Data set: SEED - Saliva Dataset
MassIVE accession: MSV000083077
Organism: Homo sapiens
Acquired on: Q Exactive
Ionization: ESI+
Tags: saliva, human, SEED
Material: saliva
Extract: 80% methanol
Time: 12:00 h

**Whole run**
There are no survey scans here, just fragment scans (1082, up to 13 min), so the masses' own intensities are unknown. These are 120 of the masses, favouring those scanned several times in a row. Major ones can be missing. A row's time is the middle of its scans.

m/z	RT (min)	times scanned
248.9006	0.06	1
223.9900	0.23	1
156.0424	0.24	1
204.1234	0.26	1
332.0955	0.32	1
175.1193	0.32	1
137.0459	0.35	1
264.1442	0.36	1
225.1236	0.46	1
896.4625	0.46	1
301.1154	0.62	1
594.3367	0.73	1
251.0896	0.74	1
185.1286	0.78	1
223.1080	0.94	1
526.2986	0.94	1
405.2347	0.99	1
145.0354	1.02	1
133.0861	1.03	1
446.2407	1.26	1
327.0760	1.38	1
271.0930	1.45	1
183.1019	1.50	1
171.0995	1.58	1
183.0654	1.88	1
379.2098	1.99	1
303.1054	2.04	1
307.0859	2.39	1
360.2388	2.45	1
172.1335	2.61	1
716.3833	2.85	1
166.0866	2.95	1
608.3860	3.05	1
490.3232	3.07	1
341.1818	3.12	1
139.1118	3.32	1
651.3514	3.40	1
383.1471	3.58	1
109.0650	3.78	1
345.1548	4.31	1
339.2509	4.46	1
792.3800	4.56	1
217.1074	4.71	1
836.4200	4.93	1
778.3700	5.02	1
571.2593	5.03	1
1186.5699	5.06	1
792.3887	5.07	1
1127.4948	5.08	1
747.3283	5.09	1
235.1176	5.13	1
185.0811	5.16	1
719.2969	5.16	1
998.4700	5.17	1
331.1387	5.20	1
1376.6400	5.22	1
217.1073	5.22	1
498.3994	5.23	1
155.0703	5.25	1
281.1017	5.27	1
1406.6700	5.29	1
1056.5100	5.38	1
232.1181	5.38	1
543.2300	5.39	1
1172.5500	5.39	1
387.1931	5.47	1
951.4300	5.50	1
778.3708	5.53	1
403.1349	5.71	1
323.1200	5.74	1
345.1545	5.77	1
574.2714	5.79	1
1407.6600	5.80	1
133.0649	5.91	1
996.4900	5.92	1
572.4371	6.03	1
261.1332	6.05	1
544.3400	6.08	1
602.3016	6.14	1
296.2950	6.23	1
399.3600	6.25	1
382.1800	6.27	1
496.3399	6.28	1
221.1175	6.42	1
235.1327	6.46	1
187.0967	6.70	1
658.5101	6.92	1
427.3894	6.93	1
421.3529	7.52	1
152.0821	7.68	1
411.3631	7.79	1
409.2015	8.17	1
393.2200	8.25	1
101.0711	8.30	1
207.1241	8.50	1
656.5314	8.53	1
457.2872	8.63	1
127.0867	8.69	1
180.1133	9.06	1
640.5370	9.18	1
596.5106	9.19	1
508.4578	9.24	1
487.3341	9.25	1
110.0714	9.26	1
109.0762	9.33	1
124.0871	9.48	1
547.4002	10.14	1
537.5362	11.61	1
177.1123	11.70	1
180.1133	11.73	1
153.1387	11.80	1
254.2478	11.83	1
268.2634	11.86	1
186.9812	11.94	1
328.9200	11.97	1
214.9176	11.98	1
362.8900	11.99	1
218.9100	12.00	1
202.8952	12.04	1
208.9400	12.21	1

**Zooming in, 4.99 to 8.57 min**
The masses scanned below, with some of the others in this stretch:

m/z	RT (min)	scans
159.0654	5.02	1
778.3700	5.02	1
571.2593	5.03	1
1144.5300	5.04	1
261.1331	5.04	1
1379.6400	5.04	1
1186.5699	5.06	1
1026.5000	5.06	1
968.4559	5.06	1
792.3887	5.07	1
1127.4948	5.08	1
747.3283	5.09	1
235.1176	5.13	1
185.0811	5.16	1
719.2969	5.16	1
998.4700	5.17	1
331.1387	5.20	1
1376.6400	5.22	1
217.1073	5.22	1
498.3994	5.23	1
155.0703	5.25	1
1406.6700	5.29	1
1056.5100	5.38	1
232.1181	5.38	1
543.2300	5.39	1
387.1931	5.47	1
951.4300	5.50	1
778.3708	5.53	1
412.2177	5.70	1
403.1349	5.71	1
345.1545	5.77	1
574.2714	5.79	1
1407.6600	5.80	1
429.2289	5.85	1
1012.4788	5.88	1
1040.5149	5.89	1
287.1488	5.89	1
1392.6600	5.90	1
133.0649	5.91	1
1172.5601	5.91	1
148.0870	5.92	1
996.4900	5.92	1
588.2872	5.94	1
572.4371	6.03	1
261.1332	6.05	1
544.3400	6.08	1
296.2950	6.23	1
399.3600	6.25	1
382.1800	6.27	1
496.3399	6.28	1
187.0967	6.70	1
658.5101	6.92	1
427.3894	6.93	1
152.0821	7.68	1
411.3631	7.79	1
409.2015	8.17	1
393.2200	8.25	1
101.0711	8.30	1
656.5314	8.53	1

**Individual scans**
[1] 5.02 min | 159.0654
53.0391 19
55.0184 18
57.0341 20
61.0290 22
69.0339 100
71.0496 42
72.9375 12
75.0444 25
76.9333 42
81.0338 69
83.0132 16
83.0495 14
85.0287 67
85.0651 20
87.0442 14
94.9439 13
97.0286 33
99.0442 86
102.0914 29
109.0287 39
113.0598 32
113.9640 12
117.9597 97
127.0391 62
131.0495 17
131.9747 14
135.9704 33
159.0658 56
C7H11O4+; most likely C7H10O4 as [M+H]+. No structure assigned. Estimated probability 0.75.
Annotated peaks:
  m/z 53.0391 C4H5+
  m/z 55.0184 C3H3O+
  m/z 57.0341 C3H5O+
  m/z 61.0290 C2H5O2+ loss of C5H6O2
  m/z 69.0339 C4H5O+ loss of C3H6O3
  m/z 71.0496 C4H7O+ loss of C3H4O3
  m/z 75.0444 C3H7O2+ loss of C4H4O2
  m/z 81.0338 C5H5O+ loss of C2H6O3
  m/z 83.0132 C4H3O2+ loss of C3H8O2
  m/z 83.0495 C5H7O+ loss of C2H4O3
  m/z 85.0287 C4H5O2+ loss of C3H6O2
  m/z 85.0651 C5H9O+ loss of C2H2O3
  m/z 87.0442 C4H7O2+ loss of C3H4O2
  m/z 97.0286 C5H5O2+ loss of C2H6O2
  m/z 99.0442 C5H7O2+ loss of C2H4O2
  m/z 109.0287 C6H5O2+
  m/z 113.0598 C6H9O2+ loss of CH2O2
  m/z 127.0391 C6H7O3+ loss of CH4O
  m/z 159.0658 C7H11O4+ (precursor)

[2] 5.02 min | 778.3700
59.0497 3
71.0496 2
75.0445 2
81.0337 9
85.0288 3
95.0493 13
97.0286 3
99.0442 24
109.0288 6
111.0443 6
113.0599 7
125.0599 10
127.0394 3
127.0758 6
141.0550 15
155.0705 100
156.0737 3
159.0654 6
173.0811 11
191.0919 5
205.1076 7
Best ion formula, uncertain: C32H60NO20+. Estimated probability 0.66.
Annotated peaks:
  m/z 81.0337 C5H5O+
  m/z 95.0493 C6H7O+
  m/z 99.0442 C5H7O2+
  m/z 109.0288 C6H5O2+
  m/z 111.0443 C6H7O2+
  m/z 113.0599 C6H9O2+
  m/z 125.0599 C7H9O2+
  m/z 127.0758 C7H11O2+
  m/z 141.0550 C7H9O3+
  m/z 155.0705 C8H11O3+
  m/z 159.0654 C7H11O4+
  m/z 173.0811 C8H13O4+
  m/z 191.0919 C8H15O5+
  m/z 205.1076 C9H17O5+

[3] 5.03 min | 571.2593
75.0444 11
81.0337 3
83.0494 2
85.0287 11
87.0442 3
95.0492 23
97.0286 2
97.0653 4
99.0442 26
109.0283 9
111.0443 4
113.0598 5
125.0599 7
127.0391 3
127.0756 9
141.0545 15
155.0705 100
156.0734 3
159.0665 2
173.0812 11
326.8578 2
Best ion formula, uncertain: C24H43O15+. Estimated probability 0.82.
Annotated peaks:
  m/z 75.0444 C3H7O2+
  m/z 85.0287 C4H5O2+
  m/z 95.0492 C6H7O+
  m/z 99.0442 C5H7O2+
  m/z 109.0283 C6H5O2+
  m/z 113.0598 C6H9O2+
  m/z 125.0599 C7H9O2+
  m/z 127.0756 C7H11O2+
  m/z 141.0545 C7H9O3+
  m/z 155.0705 C8H11O3+
  m/z 173.0812 C8H13O4+

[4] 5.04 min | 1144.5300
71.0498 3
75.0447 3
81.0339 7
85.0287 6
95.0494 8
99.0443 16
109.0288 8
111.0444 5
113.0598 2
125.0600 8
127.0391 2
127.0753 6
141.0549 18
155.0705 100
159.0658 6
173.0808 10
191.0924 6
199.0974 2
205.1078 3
Fragments with one fitting formula: 159.0658 C7H11O4+, 155.0705 C8H11O3+, 141.0549 C7H9O3+, 127.0753 C7H11O2+, 125.0600 C7H9O2+, 111.0444 C6H7O2+, 109.0288 C6H5O2+, 99.0443 C5H7O2+, 95.0494 C6H7O+, 85.0287 C4H5O2+, 81.0339 C5H5O+. No formula scored well. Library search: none.

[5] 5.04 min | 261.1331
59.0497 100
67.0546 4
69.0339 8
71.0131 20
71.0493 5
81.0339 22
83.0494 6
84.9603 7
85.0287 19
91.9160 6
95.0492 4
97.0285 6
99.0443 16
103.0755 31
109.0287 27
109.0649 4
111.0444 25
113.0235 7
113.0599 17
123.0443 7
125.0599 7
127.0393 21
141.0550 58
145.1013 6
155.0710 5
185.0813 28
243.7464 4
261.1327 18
Best ion formula, uncertain: C12H21O6+. Estimated probability 0.72.
Annotated peaks:
  m/z 59.0497 C3H7O+
  m/z 67.0546 C5H7+
  m/z 69.0339 C4H5O+
  m/z 71.0131 C3H3O2+
  m/z 71.0493 C4H7O+
  m/z 81.0339 C5H5O+
  m/z 83.0494 C5H7O+
  m/z 85.0287 C4H5O2+
  m/z 97.0285 C5H5O2+
  m/z 99.0443 C5H7O2+
  m/z 103.0755 C5H11O2+
  m/z 109.0287 C6H5O2+
  m/z 111.0444 C6H7O2+
  m/z 113.0235 C5H5O3+
  m/z 113.0599 C6H9O2+
  m/z 123.0443 C7H7O2+
  m/z 125.0599 C7H9O2+
  m/z 127.0393 C6H7O3+
  m/z 141.0550 C7H9O3+
  m/z 145.1013 C11H13+
  m/z 155.0710 C8H11O3+
  m/z 185.0813 C9H13O4+ loss of C3H8O2
  m/z 261.1327 C12H21O6+ (precursor)

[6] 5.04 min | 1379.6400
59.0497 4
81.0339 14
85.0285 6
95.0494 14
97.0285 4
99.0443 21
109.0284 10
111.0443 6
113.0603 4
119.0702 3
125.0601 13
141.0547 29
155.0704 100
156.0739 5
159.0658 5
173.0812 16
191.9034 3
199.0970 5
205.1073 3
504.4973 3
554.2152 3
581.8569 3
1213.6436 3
Fragments with one fitting formula: 173.0812 C8H13O4+, 155.0704 C8H11O3+, 141.0547 C7H9O3+, 125.0601 C7H9O2+, 111.0443 C6H7O2+, 109.0284 C6H5O2+, 99.0443 C5H7O2+, 95.0494 C6H7O+, 85.0285 C4H5O2+, 81.0339 C5H5O+. No formula scored well. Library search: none.

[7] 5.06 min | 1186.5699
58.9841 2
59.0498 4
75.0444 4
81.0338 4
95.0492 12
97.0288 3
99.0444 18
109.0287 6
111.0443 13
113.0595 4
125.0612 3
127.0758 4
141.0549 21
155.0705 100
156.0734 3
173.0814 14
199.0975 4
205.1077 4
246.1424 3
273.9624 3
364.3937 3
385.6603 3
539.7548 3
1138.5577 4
C50H92NO30+; most likely C25H44O15 as [2M+NH4]+. No structure assigned. This ion alone may not settle the call. Estimated probability 0.82.
Annotated peaks:
  m/z 81.0338 C5H5O+
  m/z 95.0492 C6H7O+
  m/z 99.0444 C5H7O2+
  m/z 109.0287 C6H5O2+
  m/z 111.0443 C6H7O2+
  m/z 113.0595 C6H9O2+
  m/z 141.0549 C7H9O3+
  m/z 155.0705 C8H11O3+
  m/z 173.0814 C8H13O4+

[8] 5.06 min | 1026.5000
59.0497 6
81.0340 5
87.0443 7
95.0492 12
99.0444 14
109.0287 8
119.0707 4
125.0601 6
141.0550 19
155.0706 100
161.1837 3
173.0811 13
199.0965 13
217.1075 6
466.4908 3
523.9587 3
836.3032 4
Fragments with one fitting formula: 173.0811 C8H13O4+, 155.0706 C8H11O3+, 141.0550 C7H9O3+, 125.0601 C7H9O2+, 109.0287 C6H5O2+, 99.0444 C5H7O2+, 95.0492 C6H7O+, 87.0443 C4H7O2+, 81.0340 C5H5O+, 59.0497 C3H7O+. No formula scored well. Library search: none.

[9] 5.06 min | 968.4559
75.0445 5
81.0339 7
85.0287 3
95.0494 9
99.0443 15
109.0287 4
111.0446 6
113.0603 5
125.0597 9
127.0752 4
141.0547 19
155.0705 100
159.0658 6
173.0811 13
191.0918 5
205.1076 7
Fragments with one fitting formula: 173.0811 C8H13O4+, 159.0658 C7H11O4+, 155.0705 C8H11O3+, 141.0547 C7H9O3+, 125.0597 C7H9O2+, 111.0446 C6H7O2+, 99.0443 C5H7O2+, 95.0494 C6H7O+, 81.0339 C5H5O+. No formula scored well. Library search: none.

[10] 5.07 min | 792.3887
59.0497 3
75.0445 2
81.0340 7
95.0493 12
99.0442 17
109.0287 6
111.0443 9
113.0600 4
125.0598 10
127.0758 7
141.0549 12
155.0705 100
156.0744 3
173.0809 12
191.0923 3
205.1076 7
Fragments with one fitting formula: 155.0705 C8H11O3+, 141.0549 C7H9O3+, 127.0758 C7H11O2+, 125.0598 C7H9O2+, 111.0443 C6H7O2+, 109.0287 C6H5O2+, 99.0442 C5H7O2+, 95.0493 C6H7O+, 81.0340 C5H5O+. No formula scored well. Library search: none.

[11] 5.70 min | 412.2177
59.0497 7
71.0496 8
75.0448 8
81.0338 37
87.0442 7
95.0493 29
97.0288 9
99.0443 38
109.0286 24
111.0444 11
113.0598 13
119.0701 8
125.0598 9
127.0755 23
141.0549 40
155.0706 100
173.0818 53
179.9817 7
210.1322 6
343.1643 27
The ion is C17H34NO10+. Estimated probability 0.94.
Annotated peaks:
  m/z 59.0497 C3H7O+
  m/z 71.0496 C4H7O+
  m/z 75.0448 C3H7O2+
  m/z 81.0338 C5H5O+
  m/z 87.0442 C4H7O2+
  m/z 95.0493 C6H7O+
  m/z 97.0288 C5H5O2+
  m/z 99.0443 C5H7O2+
  m/z 109.0286 C6H5O2+
  m/z 111.0444 C6H7O2+
  m/z 113.0598 C6H9O2+
  m/z 119.0701 C5H11O3+
  m/z 125.0598 C7H9O2+
  m/z 127.0755 C7H11O2+
  m/z 141.0549 C7H9O3+
  m/z 155.0706 C8H11O3+
  m/z 173.0818 C8H13O4+
  m/z 343.1643 C16H25NO7+•

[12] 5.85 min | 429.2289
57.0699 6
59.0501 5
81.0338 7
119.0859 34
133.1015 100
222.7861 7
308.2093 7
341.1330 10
Fragments with one fitting formula: 133.1015 C10H13+, 119.0859 C9H11+, 81.0338 C5H5O+, 57.0699 C4H9+. Candidate ion formulas, none certain: C26H29N4O2+ 0.32; C25H33O6+ 0.09. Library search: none.

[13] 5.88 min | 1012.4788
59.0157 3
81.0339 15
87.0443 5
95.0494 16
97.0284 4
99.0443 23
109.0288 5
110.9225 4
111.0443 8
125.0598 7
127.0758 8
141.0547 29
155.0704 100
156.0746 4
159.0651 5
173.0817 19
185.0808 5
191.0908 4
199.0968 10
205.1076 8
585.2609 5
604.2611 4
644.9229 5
Fragments with one fitting formula: 155.0704 C8H11O3+, 141.0547 C7H9O3+, 127.0758 C7H11O2+, 125.0598 C7H9O2+, 111.0443 C6H7O2+, 109.0288 C6H5O2+, 99.0443 C5H7O2+, 95.0494 C6H7O+, 81.0339 C5H5O+. No formula scored well. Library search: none.

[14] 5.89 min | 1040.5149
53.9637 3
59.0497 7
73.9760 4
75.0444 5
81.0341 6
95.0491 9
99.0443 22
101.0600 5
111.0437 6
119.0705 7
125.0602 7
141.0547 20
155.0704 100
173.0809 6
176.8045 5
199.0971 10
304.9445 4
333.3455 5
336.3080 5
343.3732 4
Fragments with one fitting formula: 155.0704 C8H11O3+, 141.0547 C7H9O3+, 125.0602 C7H9O2+, 119.0705 C5H11O3+, 101.0600 C5H9O2+, 99.0443 C5H7O2+, 95.0491 C6H7O+, 81.0341 C5H5O+, 75.0444 C3H7O2+, 59.0497 C3H7O+. No formula scored well. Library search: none.

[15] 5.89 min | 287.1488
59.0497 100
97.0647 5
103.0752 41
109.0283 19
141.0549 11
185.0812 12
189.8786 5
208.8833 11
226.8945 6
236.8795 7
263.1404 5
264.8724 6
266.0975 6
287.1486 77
Candidate ion formulas, none certain: C14H23O6+ 0.69. The first would be C14H22O6 as [M+H]+. If C14H23O6+: assigned product ions: 185.0812 C9H13O4+, 141.0549 C7H9O3+, 109.0283 C6H5O2+, 103.0752 C5H11O2+, 97.0647 C6H9O+, 59.0497 C3H7O+. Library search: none.

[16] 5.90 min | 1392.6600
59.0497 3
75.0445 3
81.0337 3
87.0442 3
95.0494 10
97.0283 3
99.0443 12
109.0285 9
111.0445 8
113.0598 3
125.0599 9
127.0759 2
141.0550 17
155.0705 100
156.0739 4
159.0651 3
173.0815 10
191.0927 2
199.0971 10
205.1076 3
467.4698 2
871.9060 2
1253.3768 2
Fragments with one fitting formula: 155.0705 C8H11O3+, 141.0550 C7H9O3+, 125.0599 C7H9O2+, 111.0445 C6H7O2+, 109.0285 C6H5O2+, 99.0443 C5H7O2+, 95.0494 C6H7O+. No formula scored well. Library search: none.

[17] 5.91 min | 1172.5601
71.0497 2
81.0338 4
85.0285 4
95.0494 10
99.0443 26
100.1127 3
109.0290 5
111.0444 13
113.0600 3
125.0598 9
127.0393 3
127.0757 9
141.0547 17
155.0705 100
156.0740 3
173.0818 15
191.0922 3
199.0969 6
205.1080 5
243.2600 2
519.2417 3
Fragments with one fitting formula: 155.0705 C8H11O3+, 141.0547 C7H9O3+, 127.0757 C7H11O2+, 125.0598 C7H9O2+, 111.0444 C6H7O2+, 99.0443 C5H7O2+, 95.0494 C6H7O+. No formula scored well. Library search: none.

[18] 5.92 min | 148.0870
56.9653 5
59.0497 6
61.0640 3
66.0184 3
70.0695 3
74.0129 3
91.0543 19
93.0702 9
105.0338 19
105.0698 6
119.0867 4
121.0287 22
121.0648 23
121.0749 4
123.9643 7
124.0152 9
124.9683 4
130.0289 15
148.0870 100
Best ion formula, uncertain: C8H10N3+. The call may need more than this one scan.

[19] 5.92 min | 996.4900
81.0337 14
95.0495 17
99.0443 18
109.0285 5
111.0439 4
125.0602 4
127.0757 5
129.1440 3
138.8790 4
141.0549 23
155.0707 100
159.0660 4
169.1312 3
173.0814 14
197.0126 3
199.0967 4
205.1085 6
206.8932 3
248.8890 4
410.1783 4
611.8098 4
Fragments with one fitting formula: 173.0814 C8H13O4+, 155.0707 C8H11O3+, 141.0549 C7H9O3+, 127.0757 C7H11O2+, 99.0443 C5H7O2+, 95.0495 C6H7O+, 81.0337 C5H5O+. No formula scored well. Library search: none.

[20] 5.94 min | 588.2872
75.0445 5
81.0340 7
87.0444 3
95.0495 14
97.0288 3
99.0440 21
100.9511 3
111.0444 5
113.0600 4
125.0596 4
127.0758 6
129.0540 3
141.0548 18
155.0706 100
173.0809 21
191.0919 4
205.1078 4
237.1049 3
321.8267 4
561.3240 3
Best ion formula, uncertain: C24H46NO15+. Estimated probability 0.67.
Annotated peaks:
  m/z 75.0445 C3H7O2+
  m/z 81.0340 C5H5O+
  m/z 95.0495 C6H7O+
  m/z 99.0440 C5H7O2+
  m/z 111.0444 C6H7O2+
  m/z 113.0600 C6H9O2+
  m/z 127.0758 C7H11O2+
  m/z 141.0548 C7H9O3+
  m/z 155.0706 C8H11O3+
  m/z 173.0809 C8H13O4+
  m/z 191.0919 C8H15O5+
  m/z 205.1078 C9H17O5+

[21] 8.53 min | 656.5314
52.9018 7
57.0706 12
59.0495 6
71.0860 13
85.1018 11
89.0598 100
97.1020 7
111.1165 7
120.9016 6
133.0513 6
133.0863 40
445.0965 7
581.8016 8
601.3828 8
C34H74NO10+; most likely C34H70O10 as [M+NH4]+. No structure assigned. Estimated probability 0.96. Likely class: Organooxygen compounds.
Annotated peaks:
  m/z 57.0706 C4H9+
  m/z 59.0495 C3H7O+
  m/z 71.0860 C5H11+
  m/z 85.1018 C6H13+
  m/z 97.1020 C7H13+
  m/z 111.1165 C8H15+
Chance of each structure for C34H70O10 [M+NH4]+:
  CCCCCCCCCCCCCCCCOCCOCCOCCOCCOCCOCCOCCOCCOCCO (0.51)
  something else (0.49)

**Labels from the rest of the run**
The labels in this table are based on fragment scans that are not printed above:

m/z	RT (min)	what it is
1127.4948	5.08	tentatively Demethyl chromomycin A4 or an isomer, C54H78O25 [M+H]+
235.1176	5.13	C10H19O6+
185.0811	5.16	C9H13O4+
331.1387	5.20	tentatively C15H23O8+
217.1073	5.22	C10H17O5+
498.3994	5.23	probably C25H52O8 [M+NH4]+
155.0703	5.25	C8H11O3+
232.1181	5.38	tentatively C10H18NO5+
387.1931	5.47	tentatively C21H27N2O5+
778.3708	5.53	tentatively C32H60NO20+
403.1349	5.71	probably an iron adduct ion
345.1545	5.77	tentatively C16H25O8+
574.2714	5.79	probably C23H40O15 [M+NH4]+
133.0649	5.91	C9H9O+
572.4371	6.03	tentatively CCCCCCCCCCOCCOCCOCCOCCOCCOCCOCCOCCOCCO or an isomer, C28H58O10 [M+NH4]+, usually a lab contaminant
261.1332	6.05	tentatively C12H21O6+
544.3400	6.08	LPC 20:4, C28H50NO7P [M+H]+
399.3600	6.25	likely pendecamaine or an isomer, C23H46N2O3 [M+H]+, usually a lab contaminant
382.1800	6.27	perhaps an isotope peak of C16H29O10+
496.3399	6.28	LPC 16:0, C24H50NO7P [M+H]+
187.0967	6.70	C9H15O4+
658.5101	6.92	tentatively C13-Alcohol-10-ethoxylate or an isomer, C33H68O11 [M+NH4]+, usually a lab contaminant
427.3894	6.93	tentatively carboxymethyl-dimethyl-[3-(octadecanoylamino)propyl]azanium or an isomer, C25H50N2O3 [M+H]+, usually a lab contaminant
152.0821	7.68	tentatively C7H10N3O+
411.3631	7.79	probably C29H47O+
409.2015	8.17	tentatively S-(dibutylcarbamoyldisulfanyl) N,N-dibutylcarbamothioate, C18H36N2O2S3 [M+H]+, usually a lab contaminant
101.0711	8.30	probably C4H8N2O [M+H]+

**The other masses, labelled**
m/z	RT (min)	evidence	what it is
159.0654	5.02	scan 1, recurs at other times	probably C7H10O4 [M+H]+ (perhaps background, or a peak's tail)
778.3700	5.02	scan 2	tentatively C32H60NO20+
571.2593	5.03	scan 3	tentatively C24H43O15+
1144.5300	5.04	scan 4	unassigned
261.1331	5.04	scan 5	tentatively C12H21O6+
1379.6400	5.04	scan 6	unassigned
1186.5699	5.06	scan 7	probably C25H44O15 [2M+NH4]+
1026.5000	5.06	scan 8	unassigned
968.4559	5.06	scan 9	unassigned
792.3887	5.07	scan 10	unassigned
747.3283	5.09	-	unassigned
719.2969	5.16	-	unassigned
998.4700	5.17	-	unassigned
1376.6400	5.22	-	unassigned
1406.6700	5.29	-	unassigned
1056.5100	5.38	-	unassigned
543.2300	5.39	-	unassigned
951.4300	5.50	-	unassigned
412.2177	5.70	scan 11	C17H34NO10+
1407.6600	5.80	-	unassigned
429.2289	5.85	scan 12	unassigned
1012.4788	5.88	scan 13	unassigned
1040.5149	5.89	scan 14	unassigned
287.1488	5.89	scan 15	unassigned
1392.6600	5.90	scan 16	unassigned
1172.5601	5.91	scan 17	unassigned
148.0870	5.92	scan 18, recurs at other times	tentatively C8H10N3+ (perhaps background, or a peak's tail)
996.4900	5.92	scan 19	unassigned
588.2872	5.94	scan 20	tentatively C24H46NO15+
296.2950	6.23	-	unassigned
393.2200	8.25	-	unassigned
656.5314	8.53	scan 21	probably C34H70O10 [M+NH4]+